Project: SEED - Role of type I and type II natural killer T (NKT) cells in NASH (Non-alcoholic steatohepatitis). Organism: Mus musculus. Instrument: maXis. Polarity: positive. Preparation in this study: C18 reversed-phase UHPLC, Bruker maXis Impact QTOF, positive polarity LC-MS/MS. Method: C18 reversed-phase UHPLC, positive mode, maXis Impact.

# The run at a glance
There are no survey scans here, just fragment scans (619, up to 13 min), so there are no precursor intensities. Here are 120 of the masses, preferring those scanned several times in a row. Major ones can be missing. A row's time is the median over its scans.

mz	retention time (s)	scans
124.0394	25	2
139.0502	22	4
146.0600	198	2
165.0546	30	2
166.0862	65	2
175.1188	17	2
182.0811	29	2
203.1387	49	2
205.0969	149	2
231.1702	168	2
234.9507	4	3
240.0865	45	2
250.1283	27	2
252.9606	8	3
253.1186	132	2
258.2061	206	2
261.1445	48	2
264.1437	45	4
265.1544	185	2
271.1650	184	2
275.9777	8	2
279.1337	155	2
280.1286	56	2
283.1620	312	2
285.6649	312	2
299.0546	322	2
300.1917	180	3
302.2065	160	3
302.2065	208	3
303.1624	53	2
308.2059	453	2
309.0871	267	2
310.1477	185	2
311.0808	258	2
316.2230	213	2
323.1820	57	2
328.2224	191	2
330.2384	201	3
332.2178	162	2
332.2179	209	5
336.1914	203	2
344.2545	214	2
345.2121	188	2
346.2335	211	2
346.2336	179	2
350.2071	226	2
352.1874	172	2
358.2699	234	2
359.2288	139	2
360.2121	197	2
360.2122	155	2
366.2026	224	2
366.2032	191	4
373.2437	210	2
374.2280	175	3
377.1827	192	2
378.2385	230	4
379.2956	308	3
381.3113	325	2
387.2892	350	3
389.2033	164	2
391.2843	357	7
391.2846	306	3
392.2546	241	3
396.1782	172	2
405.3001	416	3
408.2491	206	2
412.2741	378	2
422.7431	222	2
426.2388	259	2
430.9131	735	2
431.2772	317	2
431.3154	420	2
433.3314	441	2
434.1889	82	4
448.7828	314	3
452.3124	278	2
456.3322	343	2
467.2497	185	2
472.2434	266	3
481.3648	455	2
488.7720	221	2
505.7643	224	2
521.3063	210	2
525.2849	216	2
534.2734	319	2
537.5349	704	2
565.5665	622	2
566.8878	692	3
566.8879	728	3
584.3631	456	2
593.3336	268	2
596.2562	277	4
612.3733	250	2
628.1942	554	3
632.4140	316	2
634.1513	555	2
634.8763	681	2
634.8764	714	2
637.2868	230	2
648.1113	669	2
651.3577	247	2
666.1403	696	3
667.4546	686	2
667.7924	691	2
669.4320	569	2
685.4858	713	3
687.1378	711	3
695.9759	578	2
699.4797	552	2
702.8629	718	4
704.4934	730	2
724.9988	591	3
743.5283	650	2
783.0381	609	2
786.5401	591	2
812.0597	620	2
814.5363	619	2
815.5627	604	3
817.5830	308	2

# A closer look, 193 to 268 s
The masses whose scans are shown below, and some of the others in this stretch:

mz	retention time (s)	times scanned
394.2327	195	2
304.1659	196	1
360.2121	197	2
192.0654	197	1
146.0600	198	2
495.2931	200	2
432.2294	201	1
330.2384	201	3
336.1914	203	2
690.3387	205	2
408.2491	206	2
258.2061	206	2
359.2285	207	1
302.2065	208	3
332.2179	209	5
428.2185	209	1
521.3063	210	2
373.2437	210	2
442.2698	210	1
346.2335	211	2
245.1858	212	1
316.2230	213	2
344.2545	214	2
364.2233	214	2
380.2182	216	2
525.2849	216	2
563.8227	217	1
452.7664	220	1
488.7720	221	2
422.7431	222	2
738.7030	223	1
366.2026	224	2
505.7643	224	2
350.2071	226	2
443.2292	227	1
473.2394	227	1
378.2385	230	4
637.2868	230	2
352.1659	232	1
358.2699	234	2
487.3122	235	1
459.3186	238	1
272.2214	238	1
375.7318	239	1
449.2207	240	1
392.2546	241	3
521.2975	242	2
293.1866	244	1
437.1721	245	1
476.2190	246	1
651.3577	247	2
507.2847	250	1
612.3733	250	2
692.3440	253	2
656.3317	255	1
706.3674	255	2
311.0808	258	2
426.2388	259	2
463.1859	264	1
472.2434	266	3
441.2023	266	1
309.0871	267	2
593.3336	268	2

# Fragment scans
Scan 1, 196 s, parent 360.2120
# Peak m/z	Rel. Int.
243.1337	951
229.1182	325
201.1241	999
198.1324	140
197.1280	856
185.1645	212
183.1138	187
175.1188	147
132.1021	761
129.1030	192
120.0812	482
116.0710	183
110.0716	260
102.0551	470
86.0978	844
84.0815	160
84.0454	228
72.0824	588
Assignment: Ion C16H30N3O6+, likely [M+H]+ of C16H29N3O6; structure open. (p = 0.98).
Fragment ions:
- 84.0454 C4H6NO+
- 84.0815 C5H10N+
- 102.0551 C4H8NO2+
- 110.0716 C5H8N3+
- 116.0710 C5H10NO2+
- 120.0812 C8H10N+
- 129.1030 C6H13N2O+
- 132.1021 C6H14NO2+
- 183.1138 C9H15N2O2+
- 185.1645 C10H21N2O+
- 197.1280 C10H17N2O2+
- 201.1241 C9H17N2O3+
- 229.1182 C10H17N2O4+
- 243.1337 C11H19N2O4+
Ranked candidates for C16H29N3O6 [M+H]+:
- Val-Glu-Leu, CC(C)CC(NC(=O)C(CCC(=O)O)NC(=O)C(N)C(C)C)C(=O)O 11%
- Glu-Leu-Val, CC(C)CC(NC(=O)C(N)CCC(=O)O)C(=O)NC(C(=O)O)C(C)C 6%
- Val-Glu-Ile, CCC(C)C(NC(=O)C(CCC(=O)O)NC(=O)C(N)C(C)C)C(=O)O 6%
- Glu-Val-Leu, CC(C)CC(NC(=O)C(NC(=O)C(N)CCC(=O)O)C(C)C)C(=O)O 4%
- Glu-Ile-Val, CCC(C)C(NC(=O)C(N)CCC(=O)O)C(=O)NC(C(=O)O)C(C)C 3%
- none of these 70%

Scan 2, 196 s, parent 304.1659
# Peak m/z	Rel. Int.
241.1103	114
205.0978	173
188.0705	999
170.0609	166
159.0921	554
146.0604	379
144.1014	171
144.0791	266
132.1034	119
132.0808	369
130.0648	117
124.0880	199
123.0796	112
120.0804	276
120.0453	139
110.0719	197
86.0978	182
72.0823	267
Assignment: Likely Val-trp, CC(C)C(N)C(=O)NC(Cc1c[nH]c2ccccc12)C(=O)O or a close isomer (C16H21N3O3, [M+H]+). (p = 0.75).
Fragment ions:
- 110.0719 C5H8N3+
- 120.0453 C7H6NO+
- 120.0804 C8H10N+
- 130.0648 C9H8N+
- 132.0808 C9H10N+
- 144.1014 C7H14NO2+
- 146.0604 C9H8NO+
- 159.0921 C10H11N2+
- 170.0609 C11H8NO+
- 188.0705 C11H10NO2+
- 205.0978 C11H13N2O2+
- 241.1103 C15H15NO2+•

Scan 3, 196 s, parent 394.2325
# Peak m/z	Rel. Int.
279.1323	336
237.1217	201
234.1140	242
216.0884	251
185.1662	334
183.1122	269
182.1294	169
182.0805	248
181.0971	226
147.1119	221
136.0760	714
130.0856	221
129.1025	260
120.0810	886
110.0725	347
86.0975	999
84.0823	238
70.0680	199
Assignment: The ion is C20H32N3O5+. (p = 0.91).
Fragment ions:
- 120.0810 C8H10N+
- 129.1025 C6H13N2O+
- 130.0856 C6H12NO2+
- 136.0760 C8H10NO+
- 181.0971 C9H13N2O2+
- 182.0805 C9H12NO3+
- 182.1294 C9H16N3O+
- 183.1122 C9H15N2O2+

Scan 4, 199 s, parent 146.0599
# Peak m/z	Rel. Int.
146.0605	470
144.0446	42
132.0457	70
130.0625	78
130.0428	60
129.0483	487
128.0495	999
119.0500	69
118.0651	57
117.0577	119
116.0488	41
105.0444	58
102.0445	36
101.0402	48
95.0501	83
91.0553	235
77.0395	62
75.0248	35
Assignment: The ion is C9H8NO+. This scan alone may not settle the call. (p = 0.98).
Fragment ions:
- 77.0395 C6H5+
- 91.0553 C7H7+
- 116.0488 C8H6N+
- 117.0577 C8H7N+•
- 118.0651 C8H8N+
- 119.0500 C8H7O+
- 128.0495 C9H6N+
- 146.0605 C9H8NO+ precursor

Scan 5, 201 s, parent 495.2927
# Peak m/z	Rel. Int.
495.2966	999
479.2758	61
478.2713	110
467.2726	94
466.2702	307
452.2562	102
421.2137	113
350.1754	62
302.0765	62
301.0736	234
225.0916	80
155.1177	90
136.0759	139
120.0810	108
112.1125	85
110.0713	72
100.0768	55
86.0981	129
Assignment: Small ions: 155.1177 C8H15N2O+, 136.0759 C8H10NO+, 120.0810 C8H10N+, 112.1125 C7H14N+, 110.0713 C5H8N3+. Commonly read as 136.0759 (tyrosine immonium), 120.0810 (phenylalanine immonium), 110.0713 (histidine immonium), though other structures fit. Formula: undetermined. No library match.

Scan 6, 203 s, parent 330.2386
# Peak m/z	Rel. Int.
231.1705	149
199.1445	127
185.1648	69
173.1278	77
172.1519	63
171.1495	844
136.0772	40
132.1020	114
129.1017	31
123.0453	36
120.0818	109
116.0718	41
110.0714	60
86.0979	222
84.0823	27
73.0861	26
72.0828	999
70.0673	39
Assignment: The ion is C16H32N3O4+. (p = 1.00).
Fragment ions:
- 110.0714 C5H8N3+
- 120.0818 C8H10N+
- 132.1020 C6H14NO2+
- 171.1495 C9H19N2O+
- 173.1278 C8H17N2O2+
- 185.1648 C10H21N2O+
- 199.1445 C10H19N2O2+
- 231.1705 C11H23N2O3+

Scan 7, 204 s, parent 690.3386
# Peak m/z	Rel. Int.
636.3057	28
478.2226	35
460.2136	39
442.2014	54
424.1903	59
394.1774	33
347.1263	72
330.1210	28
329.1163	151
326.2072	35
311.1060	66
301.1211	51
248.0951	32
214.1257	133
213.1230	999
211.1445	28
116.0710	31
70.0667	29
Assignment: Candidate ion formulas, none certain: C38H48N3O9+, score 0.09. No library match.

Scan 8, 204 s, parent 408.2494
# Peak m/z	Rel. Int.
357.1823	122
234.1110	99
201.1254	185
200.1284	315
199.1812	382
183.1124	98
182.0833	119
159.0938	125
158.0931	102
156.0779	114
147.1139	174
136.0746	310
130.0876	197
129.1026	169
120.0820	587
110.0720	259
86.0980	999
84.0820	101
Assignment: Ion formula probably C21H34N3O5+.

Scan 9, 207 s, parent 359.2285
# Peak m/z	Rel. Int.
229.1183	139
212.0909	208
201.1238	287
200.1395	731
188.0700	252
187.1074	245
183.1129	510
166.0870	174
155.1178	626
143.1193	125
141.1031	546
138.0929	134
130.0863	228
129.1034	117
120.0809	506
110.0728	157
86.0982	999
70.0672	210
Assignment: The ion is C16H31N4O5+. (p = 0.98).
Fragment ions:
- 120.0809 C8H10N+
- 130.0863 C6H12NO2+
- 141.1031 C7H13N2O+
- 155.1178 C8H15N2O+
- 166.0870 C9H12NO2+
- 183.1129 C9H15N2O2+
- 187.1074 C8H15N2O3+
- 188.0700 C11H10NO2+
- 200.1395 C9H18N3O2+
- 201.1238 C9H17N2O3+
- 229.1183 C10H17N2O4+

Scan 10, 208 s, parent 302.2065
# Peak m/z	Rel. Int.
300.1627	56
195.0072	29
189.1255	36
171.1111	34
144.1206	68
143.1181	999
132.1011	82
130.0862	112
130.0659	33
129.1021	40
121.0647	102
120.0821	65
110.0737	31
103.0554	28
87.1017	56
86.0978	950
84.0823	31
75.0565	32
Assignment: Ion C14H28N3O4+, likely [M+H]+ of C14H27N3O4; structure open. This scan alone may not settle the call. (p = 0.90).
Fragment ions:
- 121.0647 C8H9O+
- 130.0862 C6H12NO2+
- 132.1011 C6H14NO2+
- 143.1181 C7H15N2O+
Ranked candidates for C14H27N3O4 [M+H]+:
- Ala-Leu-Val, CC(C)CC(NC(=O)C(C)N)C(=O)NC(C(=O)O)C(C)C 10%
- Ala-Ile-Val, CCC(C)C(NC(=O)C(C)N)C(=O)NC(C(=O)O)C(C)C 9%
- none of these 81%

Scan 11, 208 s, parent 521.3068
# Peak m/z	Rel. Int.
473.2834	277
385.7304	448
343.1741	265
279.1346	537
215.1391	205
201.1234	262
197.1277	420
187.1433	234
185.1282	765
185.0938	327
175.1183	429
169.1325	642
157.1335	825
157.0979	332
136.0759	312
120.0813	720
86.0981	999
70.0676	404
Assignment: Small ions: 157.1335 C8H17N2O+, 136.0759 C8H10NO+, 120.0813 C8H10N+. Commonly read as 136.0759 (tyrosine immonium), 120.0813 (phenylalanine immonium), though other structures fit. Formula: undetermined. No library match.

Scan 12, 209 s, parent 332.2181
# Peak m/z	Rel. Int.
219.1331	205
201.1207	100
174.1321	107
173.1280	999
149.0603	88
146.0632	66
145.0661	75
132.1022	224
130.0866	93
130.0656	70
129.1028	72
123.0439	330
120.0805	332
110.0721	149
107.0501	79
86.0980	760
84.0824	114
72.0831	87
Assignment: Ion C15H30N3O5+, likely [M+H]+ of C15H29N3O5; structure open. This scan alone may not settle the call. (p = 0.89).
Fragment ions:
- 107.0501 C7H7O+
- 110.0721 C5H8N3+
- 120.0805 C8H10N+
- 123.0439 C7H7O2+
- 129.1028 C6H13N2O+
- 130.0656 C9H8N+
- 130.0866 C6H12NO2+
- 132.1022 C6H14NO2+
- 149.0603 C9H9O2+
- 173.1280 C8H17N2O2+
- 219.1331 C9H19N2O4+
Ranked candidates for C15H29N3O5 [M+H]+:
- Val-Thr-Ile, CCC(C)C(NC(=O)C(NC(=O)C(N)C(C)C)C(C)O)C(=O)O 8%
- Thr-Val-Leu, CC(C)CC(NC(=O)C(NC(=O)C(N)C(C)O)C(C)C)C(=O)O 3%
- Val-Thr-Leu, CC(C)CC(NC(=O)C(NC(=O)C(N)C(C)C)C(C)O)C(=O)O 3%
- none of these 86%

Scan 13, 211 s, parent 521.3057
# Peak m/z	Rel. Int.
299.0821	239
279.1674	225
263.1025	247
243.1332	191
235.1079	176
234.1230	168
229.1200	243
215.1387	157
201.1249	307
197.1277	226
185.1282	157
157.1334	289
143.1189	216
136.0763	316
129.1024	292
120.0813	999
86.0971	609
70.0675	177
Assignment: Small ions: 157.1334 C8H17N2O+, 136.0763 C8H10NO+, 129.1024 C6H13N2O+, 120.0813 C8H10N+. Commonly read as 136.0763 (tyrosine immonium), 120.0813 (phenylalanine immonium), though other structures fit. Formula: undetermined. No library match.

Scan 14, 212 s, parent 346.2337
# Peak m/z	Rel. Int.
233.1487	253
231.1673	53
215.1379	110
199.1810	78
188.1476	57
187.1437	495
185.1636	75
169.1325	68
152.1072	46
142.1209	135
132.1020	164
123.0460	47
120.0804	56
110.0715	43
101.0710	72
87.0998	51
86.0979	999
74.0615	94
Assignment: The ion is C16H32N3O5+. This scan alone may not settle the call.

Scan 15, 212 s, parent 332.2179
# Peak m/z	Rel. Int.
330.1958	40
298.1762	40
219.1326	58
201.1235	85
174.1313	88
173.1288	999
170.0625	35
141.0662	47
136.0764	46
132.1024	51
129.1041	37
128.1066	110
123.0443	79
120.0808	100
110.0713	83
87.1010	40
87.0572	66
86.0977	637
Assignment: Ion C15H30N3O5+, likely [M+H]+ of C15H29N3O5; structure open. (p = 0.93).
Fragment ions:
- 110.0713 C5H8N3+
- 120.0808 C8H10N+
- 123.0443 C7H7O2+
- 128.1066 C7H14NO+
- 132.1024 C6H14NO2+
- 136.0764 C8H10NO+
- 141.0662 C6H9N2O2+
- 173.1288 C8H17N2O2+
- 201.1235 C9H17N2O3+
- 298.1762 C14H24N3O4+
Ranked candidates for C15H29N3O5 [M+H]+:
- Ser-Ile-Ile, CCC(C)C(NC(=O)C(NC(=O)C(N)CO)C(C)CC)C(=O)O 16%
- Ser-Ile-Leu, CCC(C)C(NC(=O)C(N)CO)C(=O)NC(CC(C)C)C(=O)O 10%
- Ser-Leu-Leu, CC(C)CC(NC(=O)C(CC(C)C)NC(=O)C(N)CO)C(=O)O 4%
- Ser-Leu-Ile, CCC(C)C(NC(=O)C(CC(C)C)NC(=O)C(N)CO)C(=O)O 4%
- none of these 66%

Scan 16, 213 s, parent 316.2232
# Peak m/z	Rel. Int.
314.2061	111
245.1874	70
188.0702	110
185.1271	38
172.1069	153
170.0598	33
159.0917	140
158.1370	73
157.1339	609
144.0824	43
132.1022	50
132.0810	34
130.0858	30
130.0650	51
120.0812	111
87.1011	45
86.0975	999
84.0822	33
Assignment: Ion formula probably C15H30N3O4+.

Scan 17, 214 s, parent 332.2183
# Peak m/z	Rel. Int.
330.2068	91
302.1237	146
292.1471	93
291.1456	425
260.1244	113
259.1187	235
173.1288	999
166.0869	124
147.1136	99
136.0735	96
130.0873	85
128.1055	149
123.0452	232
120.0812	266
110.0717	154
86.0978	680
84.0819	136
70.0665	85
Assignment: Ion formula probably C15H30N3O5+.

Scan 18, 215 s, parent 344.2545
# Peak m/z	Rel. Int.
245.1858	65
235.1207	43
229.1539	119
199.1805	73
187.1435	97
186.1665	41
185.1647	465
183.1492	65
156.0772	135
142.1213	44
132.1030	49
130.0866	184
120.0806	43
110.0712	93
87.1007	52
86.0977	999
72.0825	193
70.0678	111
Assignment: Ion C17H34N3O4+, likely [M+H]+ of C17H33N3O4; structure open.

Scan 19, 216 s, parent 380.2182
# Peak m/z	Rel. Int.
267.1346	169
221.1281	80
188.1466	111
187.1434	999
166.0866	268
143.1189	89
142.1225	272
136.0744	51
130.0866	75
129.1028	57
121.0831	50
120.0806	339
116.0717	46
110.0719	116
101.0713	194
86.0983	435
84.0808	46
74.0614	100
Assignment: Ion C19H30N3O5+, likely [M+H]+ of C19H29N3O5; structure open. (p = 0.96).
Fragment ions:
- 84.0808 C5H10N+
- 101.0713 C4H9N2O+
- 110.0719 C5H8N3+
- 120.0806 C8H10N+
- 129.1028 C6H13N2O+
- 130.0866 C6H12NO2+
- 142.1225 C8H16NO+
- 143.1189 C7H15N2O+
- 166.0866 C9H12NO2+
- 187.1434 C9H19N2O2+
- 221.1281 C12H17N2O2+
- 267.1346 C13H19N2O4+
Ranked candidates for C19H29N3O5 [M+H]+:
- Ile-Thr-Phe, CCC(C)C(N)C(=O)NC(C(=O)NC(Cc1ccccc1)C(=O)O)C(C)O 5%
- Thr-Leu-Phe, CC(C)CC(NC(=O)C(N)C(C)O)C(=O)NC(Cc1ccccc1)C(=O)O 4%
- Leu-Thr-Phe, CC(C)CC(N)C(=O)NC(C(=O)NC(Cc1ccccc1)C(=O)O)C(C)O 4%
- Thr-Ile-Phe, CCC(C)C(NC(=O)C(N)C(C)O)C(=O)NC(Cc1ccccc1)C(=O)O 4%
- none of these 83%

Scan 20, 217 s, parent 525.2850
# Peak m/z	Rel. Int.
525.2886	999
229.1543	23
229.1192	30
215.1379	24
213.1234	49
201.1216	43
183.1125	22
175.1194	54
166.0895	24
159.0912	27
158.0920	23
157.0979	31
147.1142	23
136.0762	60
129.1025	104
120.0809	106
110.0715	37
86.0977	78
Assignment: Small ions: 159.0912 C10H11N2+, 158.0920 C6H12N3O2+, 136.0762 C8H10NO+, 129.1025 C6H13N2O+, 120.0809 C8H10N+, 110.0715 C5H8N3+. Commonly read as 159.0912 (tryptophan immonium), 136.0762 (tyrosine immonium), 120.0809 (phenylalanine immonium), though other structures fit. Formula: undetermined. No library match.

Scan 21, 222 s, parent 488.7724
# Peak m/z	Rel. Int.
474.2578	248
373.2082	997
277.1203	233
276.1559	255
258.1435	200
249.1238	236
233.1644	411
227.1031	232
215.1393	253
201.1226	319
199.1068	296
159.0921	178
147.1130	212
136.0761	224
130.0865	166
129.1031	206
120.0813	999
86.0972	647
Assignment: Small ions: 159.0921 C10H11N2+, 147.1130 C6H15N2O2+, 136.0761 C8H10NO+, 130.0865 C6H12NO2+, 120.0813 C8H10N+. Commonly read as 159.0921 (tryptophan immonium), 136.0761 (tyrosine immonium), 120.0813 (phenylalanine immonium), though other structures fit. Formula: undetermined. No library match.

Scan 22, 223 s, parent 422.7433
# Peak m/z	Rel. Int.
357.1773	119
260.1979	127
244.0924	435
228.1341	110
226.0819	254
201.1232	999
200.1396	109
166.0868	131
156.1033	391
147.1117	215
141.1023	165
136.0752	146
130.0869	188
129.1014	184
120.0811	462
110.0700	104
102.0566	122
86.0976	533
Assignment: Small ions: 166.0868 C9H12NO2+, 141.1023 C7H13N2O+, 130.0869 C6H12NO2+, 120.0811 C8H10N+. Commonly read as 120.0811 (phenylalanine immonium), though other structures fit. Formula: undetermined. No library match.

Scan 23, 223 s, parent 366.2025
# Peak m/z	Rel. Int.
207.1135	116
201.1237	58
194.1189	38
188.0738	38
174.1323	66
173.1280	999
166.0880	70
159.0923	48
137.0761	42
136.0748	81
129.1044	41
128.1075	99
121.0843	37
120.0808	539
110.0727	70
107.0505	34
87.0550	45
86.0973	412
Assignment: [M+H]+ of C18H27N3O5; a weak lead is Ser-Leu-Phe, CC(C)CC(NC(=O)C(N)CO)C(=O)NC(Cc1ccccc1)C(=O)O or something close to it. (p = 0.52). Likely class: Polypeptides.
Fragment ions:
- 86.0973 C5H12N+
- 87.0550 C3H7N2O+
- 120.0808 C8H10N+
- 128.1075 C7H14NO+
- 136.0748 C8H10NO+
- 159.0923 C10H11N2+
- 173.1280 C8H17N2O2+
- 201.1237 C9H17N2O3+
- 207.1135 C11H15N2O2+
Ranked candidates for C18H27N3O5 [M+H]+:
- Ser-Leu-Phe, CC(C)CC(NC(=O)C(N)CO)C(=O)NC(Cc1ccccc1)C(=O)O 26%
- Ser-Ile-Phe, CCC(C)C(NC(=O)C(N)CO)C(=O)NC(Cc1ccccc1)C(=O)O 7%
- none of these 67%

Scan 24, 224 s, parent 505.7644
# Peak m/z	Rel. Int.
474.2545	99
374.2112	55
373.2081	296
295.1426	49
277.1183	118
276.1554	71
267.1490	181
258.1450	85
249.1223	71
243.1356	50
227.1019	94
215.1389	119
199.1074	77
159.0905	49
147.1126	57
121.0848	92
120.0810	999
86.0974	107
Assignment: Small ions: 147.1126 C6H15N2O2+, 120.0810 C8H10N+. Commonly read as 120.0810 (phenylalanine immonium), though other structures fit. Formula: undetermined. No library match.

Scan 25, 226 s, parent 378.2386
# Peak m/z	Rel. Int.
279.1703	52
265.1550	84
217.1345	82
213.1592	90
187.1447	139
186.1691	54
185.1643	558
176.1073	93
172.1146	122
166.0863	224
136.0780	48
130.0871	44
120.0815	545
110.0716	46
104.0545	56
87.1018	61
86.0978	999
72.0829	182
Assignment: The ion is C20H32N3O4+. (p = 1.00).
Fragment ions:
- 110.0716 C5H8N3+
- 120.0815 C8H10N+
- 130.0871 C6H12NO2+
- 166.0863 C9H12NO2+
- 176.1073 C11H14NO+
- 185.1643 C10H21N2O+
- 187.1447 C9H19N2O2+
- 213.1592 C11H21N2O2+
- 217.1345 C13H17N2O+
- 265.1550 C14H21N2O3+
- 279.1703 C15H23N2O3+

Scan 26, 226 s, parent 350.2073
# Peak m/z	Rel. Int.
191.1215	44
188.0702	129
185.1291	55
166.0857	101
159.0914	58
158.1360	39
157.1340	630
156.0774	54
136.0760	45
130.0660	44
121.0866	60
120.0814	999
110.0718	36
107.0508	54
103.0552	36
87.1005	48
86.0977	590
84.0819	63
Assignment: [M+H]+ of C18H27N3O4; a weak lead is Ala-Leu-Phe, CC(C)CC(NC(=O)C(C)N)C(=O)NC(Cc1ccccc1)C(=O)O or something close to it. (p = 0.53).
Fragment ions:
- 120.0814 C8H10N+
- 130.0660 C9H8N+
- 136.0760 C8H10NO+
- 156.0774 C6H10N3O2+
- 157.1340 C8H17N2O+
- 159.0914 C10H11N2+
- 166.0857 C9H12NO2+
- 185.1291 C9H17N2O2+
- 188.0702 C11H10NO2+
Ranked candidates for C18H27N3O4 [M+H]+:
- Ala-Leu-Phe, CC(C)CC(NC(=O)C(C)N)C(=O)NC(Cc1ccccc1)C(=O)O 40%
- Ala-Ile-Phe, CCC(C)C(NC(=O)C(C)N)C(=O)NC(Cc1ccccc1)C(=O)O 4%
- Ala-Phe-Leu, CC(C)CC(NC(=O)C(Cc1ccccc1)NC(=O)C(C)N)C(=O)O 3%
- none of these 53%

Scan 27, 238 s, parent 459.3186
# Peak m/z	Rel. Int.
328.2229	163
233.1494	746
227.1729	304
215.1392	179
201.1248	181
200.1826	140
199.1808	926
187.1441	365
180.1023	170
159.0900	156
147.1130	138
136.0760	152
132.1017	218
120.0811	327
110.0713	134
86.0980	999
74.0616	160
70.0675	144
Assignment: Ion C22H43N4O6+, likely [M+H]+ of C22H42N4O6; structure open. (p = 0.94).
Fragment ions:
- 110.0713 C5H8N3+
- 120.0811 C8H10N+
- 132.1017 C6H14NO2+
- 136.0760 C8H10NO+
- 147.1130 C6H15N2O2+
- 180.1023 C10H14NO2+
- 187.1441 C9H19N2O2+
- 199.1808 C11H23N2O+
- 215.1392 C10H19N2O3+
- 233.1494 C10H21N2O4+
- 328.2229 C16H30N3O4+

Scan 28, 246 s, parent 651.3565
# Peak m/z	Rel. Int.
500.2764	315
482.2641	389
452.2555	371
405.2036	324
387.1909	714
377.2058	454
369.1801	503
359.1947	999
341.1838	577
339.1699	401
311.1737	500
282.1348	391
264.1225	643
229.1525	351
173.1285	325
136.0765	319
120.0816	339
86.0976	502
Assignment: Ion C32H51N4O10+, likely [M+H]+ of C32H50N4O10; structure open. (p = 0.90).
Fragment ions:
- 120.0816 C8H10N+
- 136.0765 C8H10NO+
- 173.1285 C8H17N2O2+
- 264.1225 C14H18NO4+
- 282.1348 C14H20NO5+
- 311.1737 C16H25NO5+•
- 339.1699 C20H23N2O3+
- 341.1838 C17H27NO6+•
- 359.1947 C17H29NO7+•
- 369.1801 C21H25N2O4+
- 387.1909 C21H27N2O5+
- 405.2036 C21H29N2O6+
- 452.2555 C28H36O5+•
- 482.2641 C24H38N2O8+•
- 500.2764 C27H38N3O6+
Ranked candidates for C32H50N4O10 [M+H]+:
- CC(C)CC(NC(=O)C(Cc1ccccc1)NCC(=O)C(O)C(O)C(O)CO)C(=O)NC(CC(C)C)C(=O)N1CCCC1C(=O)O (in silico) 18%
- none of these 82%

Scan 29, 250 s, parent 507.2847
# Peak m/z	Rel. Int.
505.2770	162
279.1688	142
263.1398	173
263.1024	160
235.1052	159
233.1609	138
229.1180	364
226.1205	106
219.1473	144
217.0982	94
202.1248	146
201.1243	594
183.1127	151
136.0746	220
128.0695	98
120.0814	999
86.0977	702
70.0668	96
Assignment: Small ions: 120.0814 C8H10N+. Commonly read as 120.0814 (phenylalanine immonium), though other structures fit. Formula: undetermined. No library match.

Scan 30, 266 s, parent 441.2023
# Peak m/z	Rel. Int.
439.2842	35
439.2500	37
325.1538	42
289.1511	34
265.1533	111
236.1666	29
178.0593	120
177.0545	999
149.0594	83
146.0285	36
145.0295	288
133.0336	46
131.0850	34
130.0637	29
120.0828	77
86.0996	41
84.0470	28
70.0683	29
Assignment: Likely Diferuloyl putrescine, COc1cc(C=CC(=O)NCCCCNC(=O)C=Cc2ccc(O)c(OC)c2)ccc1O (C24H28N2O6, [M+H]+). (p = 0.78). Likely class: Cinnamic acids and derivatives. This scan alone may not settle the call.
Fragment ions:
- 149.0594 C9H9O2+
- 177.0545 C10H9O3+ feruloyl acylium
- 325.1538 C19H21N2O3+
Ranked candidates for C24H28N2O6 [M+H]+:
- Diferuloyl putrescine, COc1cc(C=CC(=O)NCCCCNC(=O)C=Cc2ccc(O)c(OC)c2)ccc1O 78%
- none of these 22%

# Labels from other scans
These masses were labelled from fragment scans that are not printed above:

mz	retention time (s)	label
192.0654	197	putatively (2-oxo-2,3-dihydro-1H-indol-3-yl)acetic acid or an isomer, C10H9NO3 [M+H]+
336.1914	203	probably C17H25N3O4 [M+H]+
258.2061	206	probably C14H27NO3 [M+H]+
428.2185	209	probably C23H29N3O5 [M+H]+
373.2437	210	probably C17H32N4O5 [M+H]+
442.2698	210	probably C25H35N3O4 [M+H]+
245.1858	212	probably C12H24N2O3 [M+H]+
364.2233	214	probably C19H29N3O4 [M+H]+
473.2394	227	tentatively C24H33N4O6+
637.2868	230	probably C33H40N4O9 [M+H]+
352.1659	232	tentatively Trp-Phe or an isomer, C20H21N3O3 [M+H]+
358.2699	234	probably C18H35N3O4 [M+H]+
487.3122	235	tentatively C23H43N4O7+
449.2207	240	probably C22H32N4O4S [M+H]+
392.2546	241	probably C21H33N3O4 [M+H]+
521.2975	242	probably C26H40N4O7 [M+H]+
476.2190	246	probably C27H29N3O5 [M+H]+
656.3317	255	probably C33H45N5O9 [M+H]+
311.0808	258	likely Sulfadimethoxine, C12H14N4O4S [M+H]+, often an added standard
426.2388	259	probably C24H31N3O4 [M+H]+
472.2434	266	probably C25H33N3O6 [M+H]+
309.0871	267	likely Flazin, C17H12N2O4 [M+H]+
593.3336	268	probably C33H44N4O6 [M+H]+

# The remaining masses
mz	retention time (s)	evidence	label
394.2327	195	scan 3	C20H32N3O5+
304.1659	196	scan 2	likely Val-trp or an isomer, C16H21N3O3 [M+H]+
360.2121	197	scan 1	probably C16H29N3O6 [M+H]+
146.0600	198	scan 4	probably C9H8NO+
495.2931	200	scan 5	unassigned
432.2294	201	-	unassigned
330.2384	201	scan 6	C16H32N3O4+
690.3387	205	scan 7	unassigned
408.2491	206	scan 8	tentatively C21H34N3O5+
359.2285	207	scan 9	C16H31N4O5+
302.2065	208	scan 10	probably C14H27N3O4 [M+H]+
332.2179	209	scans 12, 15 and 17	probably C15H29N3O5 [M+H]+
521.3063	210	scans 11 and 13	unassigned
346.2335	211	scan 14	probably C16H32N3O5+
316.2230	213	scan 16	tentatively C15H30N3O4+
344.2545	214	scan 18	probably C17H33N3O4 [M+H]+
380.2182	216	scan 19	probably C19H29N3O5 [M+H]+
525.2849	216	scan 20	unassigned
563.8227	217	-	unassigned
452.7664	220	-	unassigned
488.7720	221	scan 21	unassigned
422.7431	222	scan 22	unassigned
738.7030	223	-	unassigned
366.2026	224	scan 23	tentatively Ser-Leu-Phe or an isomer, C18H27N3O5 [M+H]+
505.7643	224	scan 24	unassigned
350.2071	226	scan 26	tentatively Ala-Leu-Phe or an isomer, C18H27N3O4 [M+H]+
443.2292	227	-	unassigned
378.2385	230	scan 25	C20H32N3O4+
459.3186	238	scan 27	probably C22H42N4O6 [M+H]+
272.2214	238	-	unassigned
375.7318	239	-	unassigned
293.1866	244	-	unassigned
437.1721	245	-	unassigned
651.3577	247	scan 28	probably C32H50N4O10 [M+H]+
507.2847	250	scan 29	unassigned
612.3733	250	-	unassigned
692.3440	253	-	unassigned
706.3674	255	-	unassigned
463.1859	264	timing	probably [M+Na]+ of the molecule that gives 441.2023 (likely Diferuloyl putrescine)
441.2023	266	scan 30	likely Diferuloyl putrescine, C24H28N2O6 [M+H]+

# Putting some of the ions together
- At 266 s, 2 masses probably come from one molecule, likely Diferuloyl putrescine (C24H28N2O6): 441.2023 [M+H]+ and 463.1859 [M+Na]+.